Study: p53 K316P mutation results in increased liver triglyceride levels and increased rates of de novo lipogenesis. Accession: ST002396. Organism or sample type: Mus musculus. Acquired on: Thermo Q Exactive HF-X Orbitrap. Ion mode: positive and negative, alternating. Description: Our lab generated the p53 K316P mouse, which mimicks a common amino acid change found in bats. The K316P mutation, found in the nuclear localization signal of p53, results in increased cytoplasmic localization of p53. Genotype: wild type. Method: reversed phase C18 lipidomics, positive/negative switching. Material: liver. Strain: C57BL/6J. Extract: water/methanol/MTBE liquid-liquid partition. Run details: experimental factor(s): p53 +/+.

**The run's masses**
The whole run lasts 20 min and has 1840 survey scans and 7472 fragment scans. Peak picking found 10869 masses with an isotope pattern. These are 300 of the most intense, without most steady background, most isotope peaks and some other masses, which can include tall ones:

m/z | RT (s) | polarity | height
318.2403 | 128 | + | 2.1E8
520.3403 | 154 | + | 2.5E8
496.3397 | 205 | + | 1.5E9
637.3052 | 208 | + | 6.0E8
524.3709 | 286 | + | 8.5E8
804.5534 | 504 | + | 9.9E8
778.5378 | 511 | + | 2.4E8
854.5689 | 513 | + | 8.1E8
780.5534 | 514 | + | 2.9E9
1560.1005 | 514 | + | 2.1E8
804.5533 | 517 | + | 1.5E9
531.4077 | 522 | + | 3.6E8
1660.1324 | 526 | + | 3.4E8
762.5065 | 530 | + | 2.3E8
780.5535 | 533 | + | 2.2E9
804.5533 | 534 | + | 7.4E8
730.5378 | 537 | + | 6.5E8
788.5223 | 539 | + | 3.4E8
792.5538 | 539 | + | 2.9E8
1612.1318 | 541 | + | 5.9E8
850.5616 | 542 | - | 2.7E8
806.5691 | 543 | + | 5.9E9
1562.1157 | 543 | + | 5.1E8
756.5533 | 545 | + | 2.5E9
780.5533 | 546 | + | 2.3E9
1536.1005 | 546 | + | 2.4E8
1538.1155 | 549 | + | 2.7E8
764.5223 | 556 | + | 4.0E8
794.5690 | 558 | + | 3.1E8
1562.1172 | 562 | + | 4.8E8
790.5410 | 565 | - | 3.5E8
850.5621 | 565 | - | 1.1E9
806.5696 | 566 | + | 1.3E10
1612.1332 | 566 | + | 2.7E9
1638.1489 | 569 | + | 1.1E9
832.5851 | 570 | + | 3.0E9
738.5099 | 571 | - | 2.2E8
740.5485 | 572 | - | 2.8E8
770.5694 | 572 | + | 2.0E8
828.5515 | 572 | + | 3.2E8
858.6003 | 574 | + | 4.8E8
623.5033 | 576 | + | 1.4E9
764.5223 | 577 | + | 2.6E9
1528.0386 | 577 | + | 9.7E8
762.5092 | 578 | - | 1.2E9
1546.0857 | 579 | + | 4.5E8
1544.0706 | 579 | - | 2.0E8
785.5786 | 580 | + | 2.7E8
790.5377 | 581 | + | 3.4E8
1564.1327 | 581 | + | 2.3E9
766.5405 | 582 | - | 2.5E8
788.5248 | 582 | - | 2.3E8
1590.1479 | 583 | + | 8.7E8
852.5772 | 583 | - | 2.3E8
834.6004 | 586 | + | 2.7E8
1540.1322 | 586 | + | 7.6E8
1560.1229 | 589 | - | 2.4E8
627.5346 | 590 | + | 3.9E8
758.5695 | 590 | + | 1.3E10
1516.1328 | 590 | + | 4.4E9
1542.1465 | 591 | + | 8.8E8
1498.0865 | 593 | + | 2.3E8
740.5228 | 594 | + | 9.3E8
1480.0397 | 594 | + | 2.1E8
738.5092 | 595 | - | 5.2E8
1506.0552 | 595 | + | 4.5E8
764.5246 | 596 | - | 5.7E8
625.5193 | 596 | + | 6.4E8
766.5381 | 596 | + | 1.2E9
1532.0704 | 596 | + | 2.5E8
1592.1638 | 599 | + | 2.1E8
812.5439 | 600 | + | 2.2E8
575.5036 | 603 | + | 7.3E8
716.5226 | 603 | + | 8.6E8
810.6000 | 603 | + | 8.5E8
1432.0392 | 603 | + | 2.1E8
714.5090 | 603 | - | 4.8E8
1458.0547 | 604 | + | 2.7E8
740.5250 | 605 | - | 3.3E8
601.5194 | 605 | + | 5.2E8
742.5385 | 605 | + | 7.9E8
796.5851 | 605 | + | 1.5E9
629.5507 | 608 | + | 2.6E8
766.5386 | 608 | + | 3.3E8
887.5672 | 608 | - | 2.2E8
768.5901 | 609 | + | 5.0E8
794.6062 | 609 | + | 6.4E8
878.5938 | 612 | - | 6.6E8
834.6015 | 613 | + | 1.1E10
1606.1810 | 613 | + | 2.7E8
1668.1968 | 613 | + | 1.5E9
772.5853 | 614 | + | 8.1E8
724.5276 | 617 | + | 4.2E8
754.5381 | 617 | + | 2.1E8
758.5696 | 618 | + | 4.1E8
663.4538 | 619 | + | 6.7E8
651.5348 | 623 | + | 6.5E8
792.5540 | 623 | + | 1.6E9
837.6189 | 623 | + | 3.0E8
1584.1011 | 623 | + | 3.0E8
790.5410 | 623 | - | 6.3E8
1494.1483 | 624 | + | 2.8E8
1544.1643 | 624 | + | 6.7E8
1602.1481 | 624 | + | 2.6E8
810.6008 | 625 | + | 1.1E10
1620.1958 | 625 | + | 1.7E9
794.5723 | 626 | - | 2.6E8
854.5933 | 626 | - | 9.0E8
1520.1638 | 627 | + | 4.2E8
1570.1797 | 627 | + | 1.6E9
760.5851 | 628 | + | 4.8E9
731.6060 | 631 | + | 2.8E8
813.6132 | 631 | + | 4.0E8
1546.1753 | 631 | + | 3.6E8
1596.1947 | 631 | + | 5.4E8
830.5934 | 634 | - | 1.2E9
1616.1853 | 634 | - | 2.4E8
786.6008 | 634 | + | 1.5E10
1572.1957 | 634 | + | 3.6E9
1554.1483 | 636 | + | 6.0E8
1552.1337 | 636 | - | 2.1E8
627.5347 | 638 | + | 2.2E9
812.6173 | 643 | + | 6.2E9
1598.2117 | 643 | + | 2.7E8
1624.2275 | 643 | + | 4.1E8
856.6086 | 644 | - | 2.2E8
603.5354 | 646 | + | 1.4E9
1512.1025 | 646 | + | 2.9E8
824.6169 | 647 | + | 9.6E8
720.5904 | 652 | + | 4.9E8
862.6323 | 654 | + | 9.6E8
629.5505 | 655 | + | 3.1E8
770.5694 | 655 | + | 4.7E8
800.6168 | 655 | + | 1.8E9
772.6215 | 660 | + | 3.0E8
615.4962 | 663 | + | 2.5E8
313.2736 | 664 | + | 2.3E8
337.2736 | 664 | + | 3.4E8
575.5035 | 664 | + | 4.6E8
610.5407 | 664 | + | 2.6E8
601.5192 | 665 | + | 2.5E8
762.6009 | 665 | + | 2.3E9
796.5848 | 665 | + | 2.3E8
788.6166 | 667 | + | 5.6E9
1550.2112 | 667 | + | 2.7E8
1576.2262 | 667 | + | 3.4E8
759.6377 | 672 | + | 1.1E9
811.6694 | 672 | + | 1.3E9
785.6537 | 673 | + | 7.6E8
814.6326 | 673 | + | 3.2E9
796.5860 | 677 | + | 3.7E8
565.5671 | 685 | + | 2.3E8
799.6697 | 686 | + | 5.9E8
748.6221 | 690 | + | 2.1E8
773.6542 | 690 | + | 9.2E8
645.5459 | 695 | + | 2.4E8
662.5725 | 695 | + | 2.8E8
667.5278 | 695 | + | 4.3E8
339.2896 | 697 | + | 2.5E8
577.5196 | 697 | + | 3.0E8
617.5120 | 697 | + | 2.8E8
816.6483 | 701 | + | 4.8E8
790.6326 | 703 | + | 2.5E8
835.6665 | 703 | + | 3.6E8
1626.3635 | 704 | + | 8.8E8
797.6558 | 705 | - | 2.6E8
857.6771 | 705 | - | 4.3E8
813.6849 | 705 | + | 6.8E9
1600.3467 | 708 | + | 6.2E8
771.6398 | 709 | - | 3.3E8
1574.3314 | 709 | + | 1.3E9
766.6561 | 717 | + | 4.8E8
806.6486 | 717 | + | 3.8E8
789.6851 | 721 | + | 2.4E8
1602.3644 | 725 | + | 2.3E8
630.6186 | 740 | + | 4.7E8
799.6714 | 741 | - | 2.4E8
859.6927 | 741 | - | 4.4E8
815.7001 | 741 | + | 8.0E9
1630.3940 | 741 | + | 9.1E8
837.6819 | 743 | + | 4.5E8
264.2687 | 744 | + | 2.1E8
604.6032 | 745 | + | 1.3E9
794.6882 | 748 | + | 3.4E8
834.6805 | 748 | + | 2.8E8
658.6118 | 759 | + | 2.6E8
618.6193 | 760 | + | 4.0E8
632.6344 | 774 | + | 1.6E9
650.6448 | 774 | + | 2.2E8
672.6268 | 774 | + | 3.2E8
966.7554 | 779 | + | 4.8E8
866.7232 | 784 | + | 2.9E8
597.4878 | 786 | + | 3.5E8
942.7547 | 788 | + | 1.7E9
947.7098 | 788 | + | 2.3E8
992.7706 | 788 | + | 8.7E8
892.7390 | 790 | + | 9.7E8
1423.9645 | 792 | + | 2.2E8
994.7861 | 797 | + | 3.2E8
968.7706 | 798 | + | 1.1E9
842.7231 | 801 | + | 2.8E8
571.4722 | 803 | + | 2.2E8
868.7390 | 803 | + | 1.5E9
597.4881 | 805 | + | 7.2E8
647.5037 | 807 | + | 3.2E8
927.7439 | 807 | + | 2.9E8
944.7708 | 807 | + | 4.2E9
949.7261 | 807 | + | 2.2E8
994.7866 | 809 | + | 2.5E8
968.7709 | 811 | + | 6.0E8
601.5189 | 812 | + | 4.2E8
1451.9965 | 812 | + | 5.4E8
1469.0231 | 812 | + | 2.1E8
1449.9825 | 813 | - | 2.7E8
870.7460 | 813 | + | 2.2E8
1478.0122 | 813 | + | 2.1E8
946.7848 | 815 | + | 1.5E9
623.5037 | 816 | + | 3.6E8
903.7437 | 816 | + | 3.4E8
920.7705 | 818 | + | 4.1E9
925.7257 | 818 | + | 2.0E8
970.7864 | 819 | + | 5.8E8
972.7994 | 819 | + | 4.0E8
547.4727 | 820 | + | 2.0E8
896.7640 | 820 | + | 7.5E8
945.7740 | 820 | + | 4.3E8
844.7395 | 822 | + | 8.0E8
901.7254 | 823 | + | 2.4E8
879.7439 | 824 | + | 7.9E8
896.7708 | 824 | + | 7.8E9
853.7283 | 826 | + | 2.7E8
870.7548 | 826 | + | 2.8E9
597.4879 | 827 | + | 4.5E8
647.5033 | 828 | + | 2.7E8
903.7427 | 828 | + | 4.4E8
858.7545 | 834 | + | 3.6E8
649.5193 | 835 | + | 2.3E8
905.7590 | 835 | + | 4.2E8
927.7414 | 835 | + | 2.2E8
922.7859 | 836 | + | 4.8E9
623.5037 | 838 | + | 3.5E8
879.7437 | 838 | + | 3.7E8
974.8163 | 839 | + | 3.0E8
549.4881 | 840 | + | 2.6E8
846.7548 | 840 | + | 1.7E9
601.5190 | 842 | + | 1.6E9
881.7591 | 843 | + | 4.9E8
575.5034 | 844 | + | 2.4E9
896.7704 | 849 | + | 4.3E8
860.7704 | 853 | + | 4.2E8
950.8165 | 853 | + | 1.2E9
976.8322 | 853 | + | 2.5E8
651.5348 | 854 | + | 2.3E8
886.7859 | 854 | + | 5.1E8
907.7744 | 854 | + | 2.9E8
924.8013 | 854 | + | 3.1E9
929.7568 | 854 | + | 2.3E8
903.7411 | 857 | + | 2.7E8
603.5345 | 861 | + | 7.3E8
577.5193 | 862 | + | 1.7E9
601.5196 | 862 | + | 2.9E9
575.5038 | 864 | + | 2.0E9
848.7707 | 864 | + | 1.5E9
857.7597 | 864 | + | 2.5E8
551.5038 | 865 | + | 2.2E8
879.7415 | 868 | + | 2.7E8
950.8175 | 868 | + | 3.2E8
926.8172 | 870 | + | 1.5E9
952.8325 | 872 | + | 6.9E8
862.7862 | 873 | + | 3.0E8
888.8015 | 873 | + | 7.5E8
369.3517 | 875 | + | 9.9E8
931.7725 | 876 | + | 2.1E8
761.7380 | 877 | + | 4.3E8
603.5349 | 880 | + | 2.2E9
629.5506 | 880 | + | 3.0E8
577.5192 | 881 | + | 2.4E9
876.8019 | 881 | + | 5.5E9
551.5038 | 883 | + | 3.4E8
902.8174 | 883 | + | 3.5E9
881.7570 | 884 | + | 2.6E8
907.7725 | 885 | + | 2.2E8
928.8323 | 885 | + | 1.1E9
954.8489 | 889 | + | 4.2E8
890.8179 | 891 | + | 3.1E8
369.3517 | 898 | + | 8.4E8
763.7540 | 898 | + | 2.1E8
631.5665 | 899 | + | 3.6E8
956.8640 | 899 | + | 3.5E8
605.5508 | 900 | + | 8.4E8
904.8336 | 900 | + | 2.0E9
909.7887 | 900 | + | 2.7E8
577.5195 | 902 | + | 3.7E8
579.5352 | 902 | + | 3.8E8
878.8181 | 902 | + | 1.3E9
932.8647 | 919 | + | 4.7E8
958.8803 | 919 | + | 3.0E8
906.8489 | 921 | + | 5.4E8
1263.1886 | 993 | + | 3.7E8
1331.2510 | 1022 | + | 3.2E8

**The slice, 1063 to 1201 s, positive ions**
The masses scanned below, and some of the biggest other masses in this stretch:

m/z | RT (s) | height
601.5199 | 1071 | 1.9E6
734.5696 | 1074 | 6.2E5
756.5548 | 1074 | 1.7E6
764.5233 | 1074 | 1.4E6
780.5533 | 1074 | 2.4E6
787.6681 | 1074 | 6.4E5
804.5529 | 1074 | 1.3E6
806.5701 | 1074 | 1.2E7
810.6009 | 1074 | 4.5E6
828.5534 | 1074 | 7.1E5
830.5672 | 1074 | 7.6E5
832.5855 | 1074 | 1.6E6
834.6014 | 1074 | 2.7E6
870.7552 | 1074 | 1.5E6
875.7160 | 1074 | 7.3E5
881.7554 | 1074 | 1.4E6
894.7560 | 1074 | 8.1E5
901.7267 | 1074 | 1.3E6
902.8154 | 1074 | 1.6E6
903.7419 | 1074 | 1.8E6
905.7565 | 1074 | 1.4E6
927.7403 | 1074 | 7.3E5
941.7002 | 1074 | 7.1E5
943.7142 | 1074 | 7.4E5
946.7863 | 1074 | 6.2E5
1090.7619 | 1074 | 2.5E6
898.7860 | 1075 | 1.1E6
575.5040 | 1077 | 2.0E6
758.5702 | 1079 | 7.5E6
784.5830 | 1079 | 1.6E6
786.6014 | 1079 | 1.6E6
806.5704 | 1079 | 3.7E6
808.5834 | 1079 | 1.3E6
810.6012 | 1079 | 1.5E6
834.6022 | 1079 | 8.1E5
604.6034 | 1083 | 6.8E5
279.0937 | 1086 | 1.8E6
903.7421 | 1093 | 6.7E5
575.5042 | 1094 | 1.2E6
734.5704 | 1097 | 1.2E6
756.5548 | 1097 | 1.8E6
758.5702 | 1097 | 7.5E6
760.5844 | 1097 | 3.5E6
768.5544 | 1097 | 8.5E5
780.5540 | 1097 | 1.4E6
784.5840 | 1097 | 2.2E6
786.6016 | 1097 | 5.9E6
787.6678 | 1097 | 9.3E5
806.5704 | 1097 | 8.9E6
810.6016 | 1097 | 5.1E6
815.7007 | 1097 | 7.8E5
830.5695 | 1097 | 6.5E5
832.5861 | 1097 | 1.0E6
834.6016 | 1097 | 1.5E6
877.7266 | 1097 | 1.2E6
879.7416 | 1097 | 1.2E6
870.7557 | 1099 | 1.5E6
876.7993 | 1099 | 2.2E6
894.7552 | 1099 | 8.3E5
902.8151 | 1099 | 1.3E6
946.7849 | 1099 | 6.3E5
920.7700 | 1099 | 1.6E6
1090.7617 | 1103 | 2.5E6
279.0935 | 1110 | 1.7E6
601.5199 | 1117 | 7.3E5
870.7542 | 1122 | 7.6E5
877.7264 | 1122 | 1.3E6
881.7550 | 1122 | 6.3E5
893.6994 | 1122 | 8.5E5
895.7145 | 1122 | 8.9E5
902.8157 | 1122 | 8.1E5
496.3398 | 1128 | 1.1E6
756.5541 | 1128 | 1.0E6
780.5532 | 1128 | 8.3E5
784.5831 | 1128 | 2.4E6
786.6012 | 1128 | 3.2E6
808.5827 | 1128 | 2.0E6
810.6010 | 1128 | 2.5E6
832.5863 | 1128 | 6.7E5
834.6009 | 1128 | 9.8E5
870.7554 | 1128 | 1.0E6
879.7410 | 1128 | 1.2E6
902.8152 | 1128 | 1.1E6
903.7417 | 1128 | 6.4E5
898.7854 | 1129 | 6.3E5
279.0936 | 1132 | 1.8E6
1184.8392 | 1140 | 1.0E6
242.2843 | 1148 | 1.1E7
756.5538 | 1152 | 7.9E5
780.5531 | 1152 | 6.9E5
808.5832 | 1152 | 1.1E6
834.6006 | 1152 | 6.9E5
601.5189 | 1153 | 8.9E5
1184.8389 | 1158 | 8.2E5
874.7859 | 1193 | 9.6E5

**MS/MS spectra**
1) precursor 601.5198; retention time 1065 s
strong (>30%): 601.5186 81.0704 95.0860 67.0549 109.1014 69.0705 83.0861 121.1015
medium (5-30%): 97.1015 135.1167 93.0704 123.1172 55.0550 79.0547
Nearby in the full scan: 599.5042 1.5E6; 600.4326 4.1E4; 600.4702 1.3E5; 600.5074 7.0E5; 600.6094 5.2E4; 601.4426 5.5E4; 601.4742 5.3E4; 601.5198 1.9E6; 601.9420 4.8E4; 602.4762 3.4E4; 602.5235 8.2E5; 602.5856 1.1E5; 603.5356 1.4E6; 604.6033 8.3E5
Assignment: Composition C39H69O4+; not identified further. (p = 0.99). Class: Glycerolipids.
Assigned peaks: 601.5186 = C39H69O4+ (precursor) | 135.1167 = C10H15+ | 123.1172 = C9H15+ | 121.1015 = C9H13+ | 109.1014 = C8H13+ | 97.1015 = C7H13+ | 95.0860 = C7H11+ | 93.0704 = C7H9+ | 83.0861 = C6H11+ | 81.0704 = C6H9+ | 79.0547 = C6H7+ | 69.0705 = C5H9+ | 67.0549 = C5H7+ | 55.0550 = C4H7+

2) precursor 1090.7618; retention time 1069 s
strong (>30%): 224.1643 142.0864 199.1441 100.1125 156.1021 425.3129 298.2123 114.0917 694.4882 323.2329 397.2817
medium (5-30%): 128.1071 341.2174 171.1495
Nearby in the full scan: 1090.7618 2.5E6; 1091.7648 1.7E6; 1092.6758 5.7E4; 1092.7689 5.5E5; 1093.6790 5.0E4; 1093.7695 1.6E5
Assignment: C55H100N11O11+; most likely C55H99N11O11 as [M+H]+. No structure assigned. (p = 0.78).
Assigned peaks: 298.2123 = C13H26N6O2+• | 224.1643 = C11H20N4O+• | 199.1441 = C10H19N2O2+ | 171.1495 = C9H19N2O+ | 156.1021 = C8H14NO2+ | 142.0864 = C7H12NO2+ | 128.1071 = C7H14NO+ | 114.0917 = C6H12NO+ | 100.1125 = C6H14N+
Structure candidates for C55H99N11O11 [M+H]+, most likely first: CCC1NC(=O)CN(C)C(=O)C(C(C)C)N(C)C(=O)C(CC(C)C)N(C)C(=O)C(CC(C)C)N(C)C(=O)C(C)NC(=O)C(C)NC(=O)C(CC(C)C)N(C)C(=O)C(C(C)C)NC(=O)C(CC(C)C)N(C)C(=O)CN(C)C1=O, p=0.17 | other, p=0.83

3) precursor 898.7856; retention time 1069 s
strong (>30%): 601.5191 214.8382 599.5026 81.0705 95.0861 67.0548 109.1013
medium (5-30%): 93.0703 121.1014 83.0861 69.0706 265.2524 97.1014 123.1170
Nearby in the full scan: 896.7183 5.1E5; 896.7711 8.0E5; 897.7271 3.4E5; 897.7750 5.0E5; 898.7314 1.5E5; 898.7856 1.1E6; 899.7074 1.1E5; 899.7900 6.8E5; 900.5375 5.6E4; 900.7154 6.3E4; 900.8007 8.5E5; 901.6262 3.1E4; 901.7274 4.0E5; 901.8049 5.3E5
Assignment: Level 3: TG 54:5 | C57H100O6 | [M+NH4]+.
Assigned peaks: 601.5191 = C39H69O4+ | 123.1170 = C9H15+ | 121.1014 = C9H13+ | 109.1013 = C8H13+ | 97.1014 = C7H13+ | 95.0861 = C7H11+ | 93.0703 = C7H9+ | 83.0861 = C6H11+ | 81.0705 = C6H9+ | 69.0706 = C5H9+ | 67.0548 = C5H7+

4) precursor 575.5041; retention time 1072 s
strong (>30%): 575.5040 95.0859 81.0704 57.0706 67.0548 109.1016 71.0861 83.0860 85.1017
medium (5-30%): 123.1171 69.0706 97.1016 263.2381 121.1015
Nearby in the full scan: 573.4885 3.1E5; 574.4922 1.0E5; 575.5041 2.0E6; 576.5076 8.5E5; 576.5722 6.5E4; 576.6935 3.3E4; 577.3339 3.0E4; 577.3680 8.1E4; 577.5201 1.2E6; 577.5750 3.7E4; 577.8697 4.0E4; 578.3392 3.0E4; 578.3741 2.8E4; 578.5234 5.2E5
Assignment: Composition C37H67O4+; not identified further. (p = 1.00). Class: Glycerolipids.
Assigned peaks: 575.5040 = C37H67O4+ (precursor) | 263.2381 = C18H31O+ | 123.1171 = C9H15+ | 121.1015 = C9H13+ | 109.1016 = C8H13+ | 97.1016 = C7H13+ | 95.0859 = C7H11+ | 85.1017 = C6H13+ | 83.0860 = C6H11+ | 81.0704 = C6H9+ | 71.0861 = C5H11+ | 69.0706 = C5H9+ | 67.0548 = C5H7+ | 57.0706 = C4H9+

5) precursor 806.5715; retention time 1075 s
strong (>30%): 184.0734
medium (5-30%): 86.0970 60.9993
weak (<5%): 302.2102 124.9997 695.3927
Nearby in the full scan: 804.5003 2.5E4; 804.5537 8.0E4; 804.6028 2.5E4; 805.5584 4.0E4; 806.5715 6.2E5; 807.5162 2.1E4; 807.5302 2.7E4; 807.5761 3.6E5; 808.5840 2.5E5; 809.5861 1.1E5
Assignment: PC 38:6, C46H80NO8P, [M+H]+; phosphatidylcholine by its class-specific fragments.
Assigned peaks: 184.0734 = C5H15NO4P+ | 86.0970 = C5H12N+

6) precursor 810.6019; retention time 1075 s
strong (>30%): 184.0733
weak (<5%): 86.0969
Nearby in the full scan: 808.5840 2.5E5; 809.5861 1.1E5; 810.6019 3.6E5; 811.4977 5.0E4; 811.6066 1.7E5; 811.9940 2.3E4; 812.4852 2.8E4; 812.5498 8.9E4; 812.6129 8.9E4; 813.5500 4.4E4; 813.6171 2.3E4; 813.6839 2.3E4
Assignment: phosphatidylcholine; PC 38:4; C46H84NO8P; [M+H]+. Only the total of carbons and double bonds is known.
Assigned peaks: 184.0733 = C5H15NO4P+ | 86.0969 = C5H12N+

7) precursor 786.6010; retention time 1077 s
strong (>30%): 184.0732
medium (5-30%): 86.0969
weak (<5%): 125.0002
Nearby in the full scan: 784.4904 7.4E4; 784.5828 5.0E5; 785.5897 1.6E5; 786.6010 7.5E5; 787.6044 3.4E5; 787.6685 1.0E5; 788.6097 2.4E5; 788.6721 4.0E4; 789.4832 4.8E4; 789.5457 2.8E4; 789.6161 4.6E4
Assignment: Fragments are those of a phosphatidylcholine. Mass fits PC 36:2, C44H84NO8P, as [M+H]+.
Assigned peaks: 184.0732 = C5H15NO4P+ | 86.0969 = C5H12N+

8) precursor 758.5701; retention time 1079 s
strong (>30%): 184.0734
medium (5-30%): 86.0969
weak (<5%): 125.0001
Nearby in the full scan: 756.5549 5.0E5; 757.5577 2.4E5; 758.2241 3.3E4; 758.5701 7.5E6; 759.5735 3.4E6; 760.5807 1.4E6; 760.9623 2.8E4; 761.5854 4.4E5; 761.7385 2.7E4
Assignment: Fragments are those of a phosphatidylcholine. Mass fits PC 34:2, C42H80NO8P, as [M+H]+.
Assigned peaks: 184.0734 = C5H15NO4P+ | 86.0969 = C5H12N+

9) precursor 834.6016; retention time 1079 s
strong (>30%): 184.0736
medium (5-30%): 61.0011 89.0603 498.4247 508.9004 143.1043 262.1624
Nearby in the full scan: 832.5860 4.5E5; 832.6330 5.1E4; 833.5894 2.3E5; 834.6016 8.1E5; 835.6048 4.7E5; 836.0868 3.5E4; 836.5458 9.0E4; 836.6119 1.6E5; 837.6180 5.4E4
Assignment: Lipid: PC 40:6 (C48H84NO8P, [M+H]+).
Assigned peaks: 184.0736 = C5H15NO4P+

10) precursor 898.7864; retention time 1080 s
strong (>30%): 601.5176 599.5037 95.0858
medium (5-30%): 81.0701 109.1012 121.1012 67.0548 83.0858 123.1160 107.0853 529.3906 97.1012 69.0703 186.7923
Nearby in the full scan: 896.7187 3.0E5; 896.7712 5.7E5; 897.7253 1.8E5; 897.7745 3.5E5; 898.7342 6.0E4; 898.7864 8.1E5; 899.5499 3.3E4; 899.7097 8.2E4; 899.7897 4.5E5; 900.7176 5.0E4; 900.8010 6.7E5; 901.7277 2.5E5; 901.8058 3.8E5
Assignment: triacylglycerol; TG 54:5; C57H100O6; [M+NH4]+.
Assigned peaks: 599.5037 = C39H67O4+ | 529.3906 = C33H53O5+ | 121.1012 = C9H13+ | 109.1012 = C8H13+ | 107.0853 = C8H11+ | 97.1012 = C7H13+ | 95.0858 = C7H11+ | 83.0858 = C6H11+ | 81.0701 = C6H9+ | 69.0703 = C5H9+ | 67.0548 = C5H7+

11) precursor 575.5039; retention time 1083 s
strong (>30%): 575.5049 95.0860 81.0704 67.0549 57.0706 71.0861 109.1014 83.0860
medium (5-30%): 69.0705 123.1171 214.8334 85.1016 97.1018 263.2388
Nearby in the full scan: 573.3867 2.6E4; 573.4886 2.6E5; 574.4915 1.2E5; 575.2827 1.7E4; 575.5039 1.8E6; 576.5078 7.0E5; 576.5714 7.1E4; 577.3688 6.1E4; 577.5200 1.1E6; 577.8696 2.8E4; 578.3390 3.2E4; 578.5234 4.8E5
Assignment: Composition C37H67O4+; not identified further. (p = 1.00). Class: Glycerolipids.
Assigned peaks: 575.5049 = C37H67O4+ (precursor) | 263.2388 = C18H31O+ | 123.1171 = C9H15+ | 109.1014 = C8H13+ | 97.1018 = C7H13+ | 95.0860 = C7H11+ | 85.1016 = C6H13+ | 83.0860 = C6H11+ | 81.0704 = C6H9+ | 71.0861 = C5H11+ | 69.0705 = C5H9+ | 67.0549 = C5H7+ | 57.0706 = C4H9+

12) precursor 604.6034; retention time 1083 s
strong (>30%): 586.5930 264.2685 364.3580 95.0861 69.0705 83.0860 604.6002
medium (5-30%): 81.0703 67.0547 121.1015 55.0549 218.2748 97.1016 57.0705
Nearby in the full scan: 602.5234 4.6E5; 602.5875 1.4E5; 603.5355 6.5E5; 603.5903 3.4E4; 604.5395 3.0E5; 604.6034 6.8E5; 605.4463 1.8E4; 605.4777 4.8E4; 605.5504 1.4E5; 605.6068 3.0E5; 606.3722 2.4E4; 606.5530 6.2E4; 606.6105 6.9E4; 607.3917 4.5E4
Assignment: Level 3: Cer 18:1;O2/22:0 | C40H79NO3 | [M+H-H2O]+.
Assigned peaks: 604.6002 = C40H78NO2+ (precursor) | 586.5930 = C40H76NO+ (loss of H2O) | 364.3580 = C24H46NO+ | 264.2685 = C18H34N+ | 121.1015 = C9H13+ | 97.1016 = C7H13+ | 95.0861 = C7H11+ | 83.0860 = C6H11+ | 81.0703 = C6H9+ | 69.0705 = C5H9+ | 67.0547 = C5H7+ | 57.0705 = C4H9+ | 55.0549 = C4H7+

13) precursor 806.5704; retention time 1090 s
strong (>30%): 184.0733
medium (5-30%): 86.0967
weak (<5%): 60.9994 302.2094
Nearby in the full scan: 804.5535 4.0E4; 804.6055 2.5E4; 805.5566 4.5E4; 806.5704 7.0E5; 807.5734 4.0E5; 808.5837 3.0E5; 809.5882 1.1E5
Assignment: Level 3: PC 38:6 | C46H80NO8P | [M+H]+.
Assigned peaks: 184.0733 = C5H15NO4P+ | 86.0967 = C5H12N+

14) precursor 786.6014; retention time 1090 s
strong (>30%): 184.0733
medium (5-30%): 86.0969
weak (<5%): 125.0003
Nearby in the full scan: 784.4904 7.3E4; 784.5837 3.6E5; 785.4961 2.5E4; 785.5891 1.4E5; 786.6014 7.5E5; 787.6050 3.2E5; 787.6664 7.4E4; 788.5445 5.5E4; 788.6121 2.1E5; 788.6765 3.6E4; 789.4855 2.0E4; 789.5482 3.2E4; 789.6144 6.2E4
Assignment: Fragments are those of a phosphatidylcholine. Mass fits PC 36:2, C44H84NO8P, as [M+H]+.
Assigned peaks: 184.0733 = C5H15NO4P+ | 86.0969 = C5H12N+

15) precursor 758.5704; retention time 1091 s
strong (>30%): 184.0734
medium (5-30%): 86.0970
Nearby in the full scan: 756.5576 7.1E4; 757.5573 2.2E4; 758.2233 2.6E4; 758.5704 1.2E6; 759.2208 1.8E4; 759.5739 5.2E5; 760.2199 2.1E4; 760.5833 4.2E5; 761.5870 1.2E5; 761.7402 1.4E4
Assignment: Level 3: PC 34:2 | C42H80NO8P | [M+H]+.
Assigned peaks: 184.0734 = C5H15NO4P+ | 86.0970 = C5H12N+

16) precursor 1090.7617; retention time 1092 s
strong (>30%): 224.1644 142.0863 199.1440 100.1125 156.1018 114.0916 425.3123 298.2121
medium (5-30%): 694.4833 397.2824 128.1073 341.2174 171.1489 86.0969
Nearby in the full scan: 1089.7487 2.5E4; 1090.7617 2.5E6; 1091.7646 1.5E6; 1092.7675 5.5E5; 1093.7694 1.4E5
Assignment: C55H100N11O11+; most likely C55H99N11O11 as [M+H]+. No structure assigned. (p = 0.78).
Assigned peaks: 298.2121 = C13H26N6O2+• | 199.1440 = C10H19N2O2+ | 171.1489 = C9H19N2O+ | 156.1018 = C8H14NO2+ | 142.0863 = C7H12NO2+ | 128.1073 = C7H14NO+ | 114.0916 = C6H12NO+ | 100.1125 = C6H14N+ | 86.0969 = C5H12N+
Structure candidates for C55H99N11O11 [M+H]+, most likely first: CCC1NC(=O)CN(C)C(=O)C(C(C)C)N(C)C(=O)C(CC(C)C)N(C)C(=O)C(CC(C)C)N(C)C(=O)C(C)NC(=O)C(C)NC(=O)C(CC(C)C)N(C)C(=O)C(C(C)C)NC(=O)C(CC(C)C)N(C)C(=O)CN(C)C1=O, p=0.17 | other, p=0.83

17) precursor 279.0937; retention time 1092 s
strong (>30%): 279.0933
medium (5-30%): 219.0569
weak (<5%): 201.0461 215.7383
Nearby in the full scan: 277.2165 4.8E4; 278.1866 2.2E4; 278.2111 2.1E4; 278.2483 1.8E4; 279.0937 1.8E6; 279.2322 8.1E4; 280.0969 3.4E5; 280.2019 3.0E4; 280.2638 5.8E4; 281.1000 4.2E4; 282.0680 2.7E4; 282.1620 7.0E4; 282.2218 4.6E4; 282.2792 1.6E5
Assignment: Composition C18H16OP+; not identified further.

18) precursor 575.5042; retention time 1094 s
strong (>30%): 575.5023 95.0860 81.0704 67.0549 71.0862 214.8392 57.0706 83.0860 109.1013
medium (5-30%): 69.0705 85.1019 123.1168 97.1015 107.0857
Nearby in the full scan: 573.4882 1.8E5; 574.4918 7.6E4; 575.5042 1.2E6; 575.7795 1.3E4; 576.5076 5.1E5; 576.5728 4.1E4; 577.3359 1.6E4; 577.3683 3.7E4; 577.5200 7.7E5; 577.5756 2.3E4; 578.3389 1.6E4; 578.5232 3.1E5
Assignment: Composition C37H67O4+; not identified further. (p = 1.00). Class: Glycerolipids.
Assigned peaks: 575.5023 = C37H67O4+ (precursor) | 123.1168 = C9H15+ | 109.1013 = C8H13+ | 107.0857 = C8H11+ | 97.1015 = C7H13+ | 95.0860 = C7H11+ | 85.1019 = C6H13+ | 83.0860 = C6H11+ | 81.0704 = C6H9+ | 71.0862 = C5H11+ | 69.0705 = C5H9+ | 67.0549 = C5H7+ | 57.0706 = C4H9+

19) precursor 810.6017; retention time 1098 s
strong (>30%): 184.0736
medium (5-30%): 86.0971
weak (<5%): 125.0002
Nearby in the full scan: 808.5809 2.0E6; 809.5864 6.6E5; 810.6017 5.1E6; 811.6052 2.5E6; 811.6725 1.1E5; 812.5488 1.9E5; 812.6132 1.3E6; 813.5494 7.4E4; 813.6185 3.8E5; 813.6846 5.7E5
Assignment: Lipid: PC 38:4 (C46H84NO8P, [M+H]+).
Assigned peaks: 184.0736 = C5H15NO4P+ | 86.0971 = C5H12N+

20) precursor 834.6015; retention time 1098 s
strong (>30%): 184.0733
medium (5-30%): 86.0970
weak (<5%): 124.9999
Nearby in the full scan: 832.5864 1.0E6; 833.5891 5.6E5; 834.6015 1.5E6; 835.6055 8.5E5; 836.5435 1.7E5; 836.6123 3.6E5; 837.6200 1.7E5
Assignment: [M+H]+ of PC 40:6, C48H84NO8P (rule-based lipid annotation).
Assigned peaks: 184.0733 = C5H15NO4P+ | 124.9999 = C2H6O4P+ | 86.0970 = C5H12N+

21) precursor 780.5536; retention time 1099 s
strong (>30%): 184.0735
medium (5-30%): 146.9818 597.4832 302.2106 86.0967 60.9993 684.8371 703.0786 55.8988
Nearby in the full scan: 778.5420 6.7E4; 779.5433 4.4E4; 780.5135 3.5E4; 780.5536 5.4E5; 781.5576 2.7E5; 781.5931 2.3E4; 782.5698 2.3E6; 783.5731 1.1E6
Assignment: Tentative composition C42H80NNaO8P+. This ion alone may not settle the call. (p = 0.82).
Assigned peaks: 302.2106 = C17H29NNaO2+ | 146.9818 = C2H5NaO4P+ | 86.0967 = C5H12N+

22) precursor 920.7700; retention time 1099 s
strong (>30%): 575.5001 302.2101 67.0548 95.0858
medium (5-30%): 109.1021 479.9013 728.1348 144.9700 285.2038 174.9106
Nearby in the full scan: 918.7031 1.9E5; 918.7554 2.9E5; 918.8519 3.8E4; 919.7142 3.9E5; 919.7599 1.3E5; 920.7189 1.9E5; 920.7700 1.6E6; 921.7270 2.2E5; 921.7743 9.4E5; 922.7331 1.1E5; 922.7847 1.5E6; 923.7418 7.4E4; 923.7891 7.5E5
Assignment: Tentative composition C59H102NO6+.

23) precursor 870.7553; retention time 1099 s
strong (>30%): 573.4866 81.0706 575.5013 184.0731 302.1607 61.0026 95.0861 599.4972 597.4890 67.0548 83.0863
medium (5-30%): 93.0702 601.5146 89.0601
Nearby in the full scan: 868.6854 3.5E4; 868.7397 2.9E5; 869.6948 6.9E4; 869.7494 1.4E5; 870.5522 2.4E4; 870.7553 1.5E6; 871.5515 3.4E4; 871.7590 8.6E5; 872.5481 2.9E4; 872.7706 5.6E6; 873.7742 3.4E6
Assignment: By mass alone: 95.0861 C7H11+, 93.0702 C7H9+, 89.0601 C4H9O2+, 83.0863 C6H11+, 81.0706 C6H9+, 67.0548 C5H7+.

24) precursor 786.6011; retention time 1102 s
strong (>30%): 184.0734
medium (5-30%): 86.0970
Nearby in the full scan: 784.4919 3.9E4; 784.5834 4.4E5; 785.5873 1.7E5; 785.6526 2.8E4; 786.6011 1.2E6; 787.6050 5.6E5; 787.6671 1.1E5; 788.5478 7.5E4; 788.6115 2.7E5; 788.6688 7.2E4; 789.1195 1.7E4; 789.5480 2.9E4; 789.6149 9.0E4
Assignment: Level 3: PC 36:2 | C44H84NO8P | [M+H]+.
Assigned peaks: 184.0734 = C5H15NO4P+ | 86.0970 = C5H12N+

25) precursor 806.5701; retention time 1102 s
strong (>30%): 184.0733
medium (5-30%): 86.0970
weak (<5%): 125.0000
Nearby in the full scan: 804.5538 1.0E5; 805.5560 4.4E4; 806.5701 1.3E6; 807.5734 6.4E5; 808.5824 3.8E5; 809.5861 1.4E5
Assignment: Fragments are those of a phosphatidylcholine. Mass fits PC 38:6, C46H80NO8P, as [M+H]+. Sum composition; the individual chains are not resolved.
Assigned peaks: 184.0733 = C5H15NO4P+ | 86.0970 = C5H12N+

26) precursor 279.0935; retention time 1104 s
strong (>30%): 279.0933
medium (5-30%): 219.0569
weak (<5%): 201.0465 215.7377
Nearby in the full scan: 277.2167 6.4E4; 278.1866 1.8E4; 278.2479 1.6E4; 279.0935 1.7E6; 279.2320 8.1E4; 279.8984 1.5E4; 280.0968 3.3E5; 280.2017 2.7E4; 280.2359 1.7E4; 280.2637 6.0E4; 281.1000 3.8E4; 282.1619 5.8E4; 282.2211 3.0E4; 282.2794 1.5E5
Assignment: Composition C18H16OP+; not identified further.

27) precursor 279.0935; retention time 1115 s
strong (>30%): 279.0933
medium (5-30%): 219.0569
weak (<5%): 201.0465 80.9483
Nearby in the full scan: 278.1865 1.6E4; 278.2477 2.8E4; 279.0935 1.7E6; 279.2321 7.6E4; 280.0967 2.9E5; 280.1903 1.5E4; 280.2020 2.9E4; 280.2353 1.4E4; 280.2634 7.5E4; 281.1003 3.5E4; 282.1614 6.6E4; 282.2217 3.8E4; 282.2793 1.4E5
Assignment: Tentative composition C18H16OP+.

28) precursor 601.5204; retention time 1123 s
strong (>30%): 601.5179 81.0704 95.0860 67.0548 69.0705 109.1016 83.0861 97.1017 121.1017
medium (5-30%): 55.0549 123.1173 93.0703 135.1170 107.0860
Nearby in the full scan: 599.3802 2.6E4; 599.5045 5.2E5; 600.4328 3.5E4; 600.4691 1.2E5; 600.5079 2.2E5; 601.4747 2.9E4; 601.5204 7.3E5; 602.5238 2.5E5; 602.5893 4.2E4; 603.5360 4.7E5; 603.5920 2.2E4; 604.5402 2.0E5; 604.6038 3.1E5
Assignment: C39H69O4+; most likely C39H70O5 as [M+H-H2O]+. No structure assigned. (p = 0.89). Class: Glycerolipids.
Assigned peaks: 601.5179 = C39H69O4+ (precursor) | 135.1170 = C10H15+ | 123.1173 = C9H15+ | 121.1017 = C9H13+ | 109.1016 = C8H13+ | 107.0860 = C8H11+ | 97.1017 = C7H13+ | 95.0860 = C7H11+ | 93.0703 = C7H9+ | 83.0861 = C6H11+ | 81.0704 = C6H9+ | 69.0705 = C5H9+ | 67.0548 = C5H7+ | 55.0549 = C4H7+

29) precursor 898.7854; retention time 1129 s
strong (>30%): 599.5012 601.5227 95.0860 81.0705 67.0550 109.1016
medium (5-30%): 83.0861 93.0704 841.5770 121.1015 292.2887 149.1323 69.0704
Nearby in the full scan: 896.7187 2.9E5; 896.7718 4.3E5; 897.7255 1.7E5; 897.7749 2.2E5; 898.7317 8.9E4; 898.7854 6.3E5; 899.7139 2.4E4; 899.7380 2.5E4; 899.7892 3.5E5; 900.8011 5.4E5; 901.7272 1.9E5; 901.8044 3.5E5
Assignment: Composition C57H104NO6+; not identified further. (p = 0.99). Class: Glycerolipids.
Assigned peaks: 601.5227 = C39H69O4+ | 149.1323 = C11H17+ | 121.1015 = C9H13+ | 109.1016 = C8H13+ | 95.0860 = C7H11+ | 93.0704 = C7H9+ | 83.0861 = C6H11+ | 81.0705 = C6H9+ | 69.0704 = C5H9+ | 67.0550 = C5H7+

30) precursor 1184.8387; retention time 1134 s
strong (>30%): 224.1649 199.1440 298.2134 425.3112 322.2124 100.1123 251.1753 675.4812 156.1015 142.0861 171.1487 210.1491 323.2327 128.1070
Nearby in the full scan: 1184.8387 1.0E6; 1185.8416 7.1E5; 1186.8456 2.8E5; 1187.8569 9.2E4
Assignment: Tentatively CC=CCC(C)C=C1C(=O)NC(CC)C(=O)N(C)CC(=O)N(C)C(CC(C)C)C(=O)NC(C(C)C)C(=O)N(C)C(CC(C)C)C(=O)NC(C)C(=O)NC(C)C(=O)N(C)C(CC(C)C)C(=O)N(C)C(CC(C)C)C(=O)N(C)C(C(C)C)C(=O)N1C or a related isomer (C62H109N11O11, [M+H]+). (p = 0.52).
Assigned peaks: 323.2327 = C16H29N5O2+• | 322.2124 = C15H26N6O2+• | 298.2134 = C15H28N3O3+ | 251.1753 = C12H21N5O+• | 224.1649 = C13H22NO2+ | 210.1491 = C12H20NO2+ | 199.1440 = C10H19N2O2+ | 142.0861 = C7H12NO2+ | 128.1070 = C7H14NO+ | 100.1123 = C6H14N+
Structure candidates, most likely first: CC=CCC(C)C=C1C(=O)NC(CC)C(=O)N(C)CC(=O)N(C)C(CC(C)C)C(=O)NC(C(C)C)C(=O)N(C)C(CC(C)C)C(=O)NC(C)C(=O)NC(C)C(=O)N(C)C(CC(C)C)C(=O)N(C)C(CC(C)C)C(=O)N(C)C(C(C)C)C(=O)N1C as [M+H]+, p=0.21 | CC=CCC(C)C1CC(C)C2C(=O)N(C)C1C(=O)NC(CC)C(=O)N(C)CC(=O)N(C)C(CC(C)C)C(=O)NC(C(C)C)C(=O)N(C)C(CC(C)C)C(=O)NC(C)C(=O)NC(C)C(=O)N(C)C(CC(C)C)C(=O)N(C)C(CC(C)C)C(=O)N2C as [M+H]+, p=0.05 | Isocyclosporin A, CC=CCC(C)C1OC(=O)C(C(C)C)N(C)C(=O)C(CC(C)C)N(C)C(=O)C(CC(C)C)N(C)C(=O)C(C)NC(=O)C(C)NC(=O)C(CC(C)C)N(C)C(=O)C(C(C)C)NC(=O)C(CC(C)C)N(C)C(=O)CN(C)C(=O)C(CC)NC(=O)C1NC as [M+H-H2O]+, p=0.03 | other, p=0.71

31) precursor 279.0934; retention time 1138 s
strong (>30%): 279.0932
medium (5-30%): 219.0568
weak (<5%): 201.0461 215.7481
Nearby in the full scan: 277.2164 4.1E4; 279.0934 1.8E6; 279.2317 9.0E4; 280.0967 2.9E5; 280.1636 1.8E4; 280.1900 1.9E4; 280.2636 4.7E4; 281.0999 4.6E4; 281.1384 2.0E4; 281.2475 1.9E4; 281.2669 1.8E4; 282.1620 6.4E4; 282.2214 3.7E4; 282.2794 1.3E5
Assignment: Composition C18H16OP+; not identified further. This scan alone may not settle the call.

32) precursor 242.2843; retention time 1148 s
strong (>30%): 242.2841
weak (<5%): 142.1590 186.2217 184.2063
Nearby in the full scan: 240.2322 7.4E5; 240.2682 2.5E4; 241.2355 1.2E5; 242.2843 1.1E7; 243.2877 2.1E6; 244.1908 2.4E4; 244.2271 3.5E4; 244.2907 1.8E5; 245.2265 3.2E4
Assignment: [M]+ of C16H36N; probably Tetrabutylammonium, CCCC[N+](CCCC)(CCCC)CCCC or a near isomer. (p = 0.88). Class: Organonitrogen compounds.
Assigned peaks: 242.2841 = C16H36N+ (precursor) | 186.2217 = C12H28N+ (loss of C4H8) | 184.2063 = C12H26N+ (loss of C4H10) | 142.1590 = C9H20N+
Structure candidates for C16H36N [M]+, most likely first: Tetrabutylammonium, CCCC[N+](CCCC)(CCCC)CCCC, p=0.48 | other, p=0.52

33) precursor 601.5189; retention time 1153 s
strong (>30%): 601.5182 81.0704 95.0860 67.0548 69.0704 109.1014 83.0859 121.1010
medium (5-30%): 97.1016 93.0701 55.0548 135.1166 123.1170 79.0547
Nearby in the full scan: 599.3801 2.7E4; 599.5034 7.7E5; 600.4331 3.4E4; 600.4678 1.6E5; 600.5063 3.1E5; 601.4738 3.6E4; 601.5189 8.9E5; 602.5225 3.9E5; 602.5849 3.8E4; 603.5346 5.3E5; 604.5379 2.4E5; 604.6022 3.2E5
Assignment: C39H69O4+; most likely C39H70O5 as [M+H-H2O]+. No structure assigned. (p = 0.90). Class: Glycerolipids.
Assigned peaks: 601.5182 = C39H69O4+ (precursor) | 135.1166 = C10H15+ | 123.1170 = C9H15+ | 121.1010 = C9H13+ | 109.1014 = C8H13+ | 97.1016 = C7H13+ | 95.0860 = C7H11+ | 93.0701 = C7H9+ | 83.0859 = C6H11+ | 81.0704 = C6H9+ | 79.0547 = C6H7+ | 69.0704 = C5H9+ | 67.0548 = C5H7+ | 55.0548 = C4H7+

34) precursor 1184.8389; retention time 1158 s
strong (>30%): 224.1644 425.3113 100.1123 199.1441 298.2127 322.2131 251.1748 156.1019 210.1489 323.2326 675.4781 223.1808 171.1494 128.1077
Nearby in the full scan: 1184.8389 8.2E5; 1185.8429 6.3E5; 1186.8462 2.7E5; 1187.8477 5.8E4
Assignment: Tentatively CC=CCC(C)C=C1C(=O)NC(CC)C(=O)N(C)CC(=O)N(C)C(CC(C)C)C(=O)NC(C(C)C)C(=O)N(C)C(CC(C)C)C(=O)NC(C)C(=O)NC(C)C(=O)N(C)C(CC(C)C)C(=O)N(C)C(CC(C)C)C(=O)N(C)C(C(C)C)C(=O)N1C or a related isomer (C62H109N11O11, [M+H]+). (p = 0.52).
Assigned peaks: 322.2131 = C17H28N3O3+ | 298.2127 = C15H28N3O3+ | 251.1748 = C12H21N5O+• | 223.1808 = C13H23N2O+ | 210.1489 = C12H20NO2+ | 199.1441 = C10H19N2O2+ | 171.1494 = C9H19N2O+ | 156.1019 = C8H14NO2+ | 128.1077 = C7H14NO+ | 100.1123 = C6H14N+
Structure candidates, most likely first: CC=CCC(C)C=C1C(=O)NC(CC)C(=O)N(C)CC(=O)N(C)C(CC(C)C)C(=O)NC(C(C)C)C(=O)N(C)C(CC(C)C)C(=O)NC(C)C(=O)NC(C)C(=O)N(C)C(CC(C)C)C(=O)N(C)C(CC(C)C)C(=O)N(C)C(C(C)C)C(=O)N1C as [M+H]+, p=0.21 | CC=CCC(C)C1CC(C)C2C(=O)N(C)C1C(=O)NC(CC)C(=O)N(C)CC(=O)N(C)C(CC(C)C)C(=O)NC(C(C)C)C(=O)N(C)C(CC(C)C)C(=O)NC(C)C(=O)NC(C)C(=O)N(C)C(CC(C)C)C(=O)N(C)C(CC(C)C)C(=O)N2C as [M+H]+, p=0.05 | Isocyclosporin A, CC=CCC(C)C1OC(=O)C(C(C)C)N(C)C(=O)C(CC(C)C)N(C)C(=O)C(CC(C)C)N(C)C(=O)C(C)NC(=O)C(C)NC(=O)C(CC(C)C)N(C)C(=O)C(C(C)C)NC(=O)C(CC(C)C)N(C)C(=O)CN(C)C(=O)C(CC)NC(=O)C1NC as [M+H-H2O]+, p=0.03 | other, p=0.71

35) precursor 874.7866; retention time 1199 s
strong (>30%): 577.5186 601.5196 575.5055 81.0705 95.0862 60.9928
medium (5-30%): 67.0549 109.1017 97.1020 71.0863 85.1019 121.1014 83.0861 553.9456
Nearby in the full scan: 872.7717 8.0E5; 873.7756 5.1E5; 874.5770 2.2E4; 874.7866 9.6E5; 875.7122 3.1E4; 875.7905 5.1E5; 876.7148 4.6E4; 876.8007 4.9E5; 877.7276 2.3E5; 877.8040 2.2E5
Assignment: [M+NH4]+ of TG 52:3, C55H100O6 (rule-based lipid annotation).
Assigned peaks: 601.5196 = C39H69O4+ | 575.5055 = C37H67O4+ | 121.1014 = C9H13+ | 109.1017 = C8H13+ | 97.1020 = C7H13+ | 95.0862 = C7H11+ | 85.1019 = C6H13+ | 83.0861 = C6H11+ | 81.0705 = C6H9+ | 71.0863 = C5H11+ | 67.0549 = C5H7+ | 60.9928 = CHO3+

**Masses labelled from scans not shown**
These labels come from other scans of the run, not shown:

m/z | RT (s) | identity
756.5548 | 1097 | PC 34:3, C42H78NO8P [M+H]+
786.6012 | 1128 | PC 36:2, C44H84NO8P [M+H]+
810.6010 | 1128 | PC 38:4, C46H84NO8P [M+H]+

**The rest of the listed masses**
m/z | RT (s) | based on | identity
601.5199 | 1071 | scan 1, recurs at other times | C39H69O4+ (perhaps background, or a peak's tail)
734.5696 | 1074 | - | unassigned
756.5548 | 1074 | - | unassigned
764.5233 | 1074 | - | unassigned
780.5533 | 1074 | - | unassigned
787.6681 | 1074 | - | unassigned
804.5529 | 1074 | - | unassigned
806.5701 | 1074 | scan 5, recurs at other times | PC 38:6, C46H80NO8P [M+H]+ (perhaps background, or a peak's tail)
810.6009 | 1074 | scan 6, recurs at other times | PC 38:4, C46H84NO8P [M+H]+ (perhaps background, or a peak's tail)
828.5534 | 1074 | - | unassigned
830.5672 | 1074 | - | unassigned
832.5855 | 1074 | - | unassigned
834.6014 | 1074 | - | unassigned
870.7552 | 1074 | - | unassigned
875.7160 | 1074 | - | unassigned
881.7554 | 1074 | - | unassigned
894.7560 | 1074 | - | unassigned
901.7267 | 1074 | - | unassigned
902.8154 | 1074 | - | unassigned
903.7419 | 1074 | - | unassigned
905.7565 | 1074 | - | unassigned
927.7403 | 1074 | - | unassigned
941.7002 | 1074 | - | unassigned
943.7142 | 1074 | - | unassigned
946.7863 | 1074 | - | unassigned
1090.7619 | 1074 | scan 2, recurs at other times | probably C55H99N11O11 [M+H]+ (perhaps background, or a peak's tail)
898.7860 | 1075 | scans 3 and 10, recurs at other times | TG 54:5, C57H100O6 [M+NH4]+ (perhaps background, or a peak's tail)
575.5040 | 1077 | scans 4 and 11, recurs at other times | C37H67O4+ (perhaps background, or a peak's tail)
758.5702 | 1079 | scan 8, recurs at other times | PC 34:2, C42H80NO8P [M+H]+ (perhaps background, or a peak's tail)
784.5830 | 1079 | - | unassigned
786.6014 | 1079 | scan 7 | PC 36:2, C44H84NO8P [M+H]+
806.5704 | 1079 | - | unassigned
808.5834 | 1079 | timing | probably [M+Na]+ of the molecule that gives 786.6014 (PC 36:2)
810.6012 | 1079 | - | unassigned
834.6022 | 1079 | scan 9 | PC 40:6, C48H84NO8P [M+H]+
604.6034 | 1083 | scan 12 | Cer 18:1;O2/22:0, C40H79NO3 [M+H-H2O]+
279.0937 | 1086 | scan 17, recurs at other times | probably C18H16OP+ (perhaps background, or a peak's tail)
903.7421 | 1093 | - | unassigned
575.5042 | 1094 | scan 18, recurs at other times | C37H67O4+ (perhaps background, or a peak's tail)
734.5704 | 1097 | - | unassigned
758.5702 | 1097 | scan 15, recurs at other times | PC 34:2, C42H80NO8P [M+H]+ (perhaps background, or a peak's tail)
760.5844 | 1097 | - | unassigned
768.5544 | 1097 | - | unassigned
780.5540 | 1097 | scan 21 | tentatively C42H80NNaO8P+
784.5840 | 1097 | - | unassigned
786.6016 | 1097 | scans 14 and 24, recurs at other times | PC 36:2, C44H84NO8P [M+H]+ (perhaps background, or a peak's tail)
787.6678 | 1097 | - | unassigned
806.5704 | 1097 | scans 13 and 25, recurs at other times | PC 38:6, C46H80NO8P [M+H]+ (perhaps background, or a peak's tail)
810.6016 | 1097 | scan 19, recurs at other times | PC 38:4, C46H84NO8P [M+H]+ (perhaps background, or a peak's tail)
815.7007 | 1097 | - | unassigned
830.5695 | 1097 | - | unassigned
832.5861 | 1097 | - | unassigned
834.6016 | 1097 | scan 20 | PC 40:6, C48H84NO8P [M+H]+
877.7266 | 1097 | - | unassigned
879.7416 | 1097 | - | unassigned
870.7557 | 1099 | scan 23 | unassigned
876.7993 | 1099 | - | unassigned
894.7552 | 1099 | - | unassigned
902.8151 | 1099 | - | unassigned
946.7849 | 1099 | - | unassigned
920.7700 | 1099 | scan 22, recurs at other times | tentatively C59H102NO6+ (perhaps background, or a peak's tail)
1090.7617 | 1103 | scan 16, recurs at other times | probably C55H99N11O11 [M+H]+ (perhaps background, or a peak's tail)
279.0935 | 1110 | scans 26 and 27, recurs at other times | probably C18H16OP+ (perhaps background, or a peak's tail)
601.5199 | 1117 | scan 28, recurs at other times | probably C39H70O5 [M+H-H2O]+ (perhaps background, or a peak's tail)
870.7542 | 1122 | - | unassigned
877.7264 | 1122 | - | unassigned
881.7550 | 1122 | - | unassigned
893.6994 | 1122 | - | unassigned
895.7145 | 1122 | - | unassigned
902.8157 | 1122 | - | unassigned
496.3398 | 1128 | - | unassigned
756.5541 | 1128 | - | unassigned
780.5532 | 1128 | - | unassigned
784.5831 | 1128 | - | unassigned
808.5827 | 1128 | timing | probably [M+Na]+ of the molecule that gives 786.6012 (PC 36:2)
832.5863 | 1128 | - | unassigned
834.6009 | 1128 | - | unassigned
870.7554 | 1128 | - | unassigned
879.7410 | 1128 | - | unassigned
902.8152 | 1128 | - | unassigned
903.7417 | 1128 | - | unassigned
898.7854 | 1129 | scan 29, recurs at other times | C57H104NO6+ (perhaps background, or a peak's tail)
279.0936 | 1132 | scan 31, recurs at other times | probably C18H16OP+ (perhaps background, or a peak's tail)
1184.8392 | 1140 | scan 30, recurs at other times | tentatively CC=CCC(C)C=C1C(=O)NC(CC)C(=O)N(C)CC(=O)N(C)C(CC(C)C)C(=O)NC(C(C)C)C(=O)N(C)C(CC(C)C)C(=O)NC(C)C(=O)NC(C)C(=O)N(C)C(CC(C)C)C(=O)N(C)C(CC(C)C)C(=O)N(C)C(C(C)C)C(=O)N1C or an isomer, C62H109N11O11 [M+H]+ (perhaps background, or a peak's tail)
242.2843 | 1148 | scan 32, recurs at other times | likely Tetrabutylammonium or an isomer, C16H36N [M]+, usually a lab contaminant (perhaps background, or a peak's tail)
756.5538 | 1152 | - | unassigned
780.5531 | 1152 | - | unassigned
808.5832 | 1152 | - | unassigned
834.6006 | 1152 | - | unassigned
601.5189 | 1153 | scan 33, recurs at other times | probably C39H70O5 [M+H-H2O]+ (perhaps background, or a peak's tail)
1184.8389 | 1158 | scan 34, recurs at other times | tentatively CC=CCC(C)C=C1C(=O)NC(CC)C(=O)N(C)CC(=O)N(C)C(CC(C)C)C(=O)NC(C(C)C)C(=O)N(C)C(CC(C)C)C(=O)NC(C)C(=O)NC(C)C(=O)N(C)C(CC(C)C)C(=O)N(C)C(CC(C)C)C(=O)N(C)C(C(C)C)C(=O)N1C or an isomer, C62H109N11O11 [M+H]+ (perhaps background, or a peak's tail)
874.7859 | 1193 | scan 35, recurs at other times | TG 52:3, C55H100O6 [M+NH4]+ (perhaps background, or a peak's tail)

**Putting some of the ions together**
- At 1079 s, 2 masses probably come from one molecule, PC 36:2 (C44H84NO8P): 786.6014 [M+H]+ and 808.5834 [M+Na]+.
- At 1128 s, 2 masses probably come from one molecule, PC 36:2 (C44H84NO8P): 786.6012 [M+H]+ and 808.5827 [M+Na]+.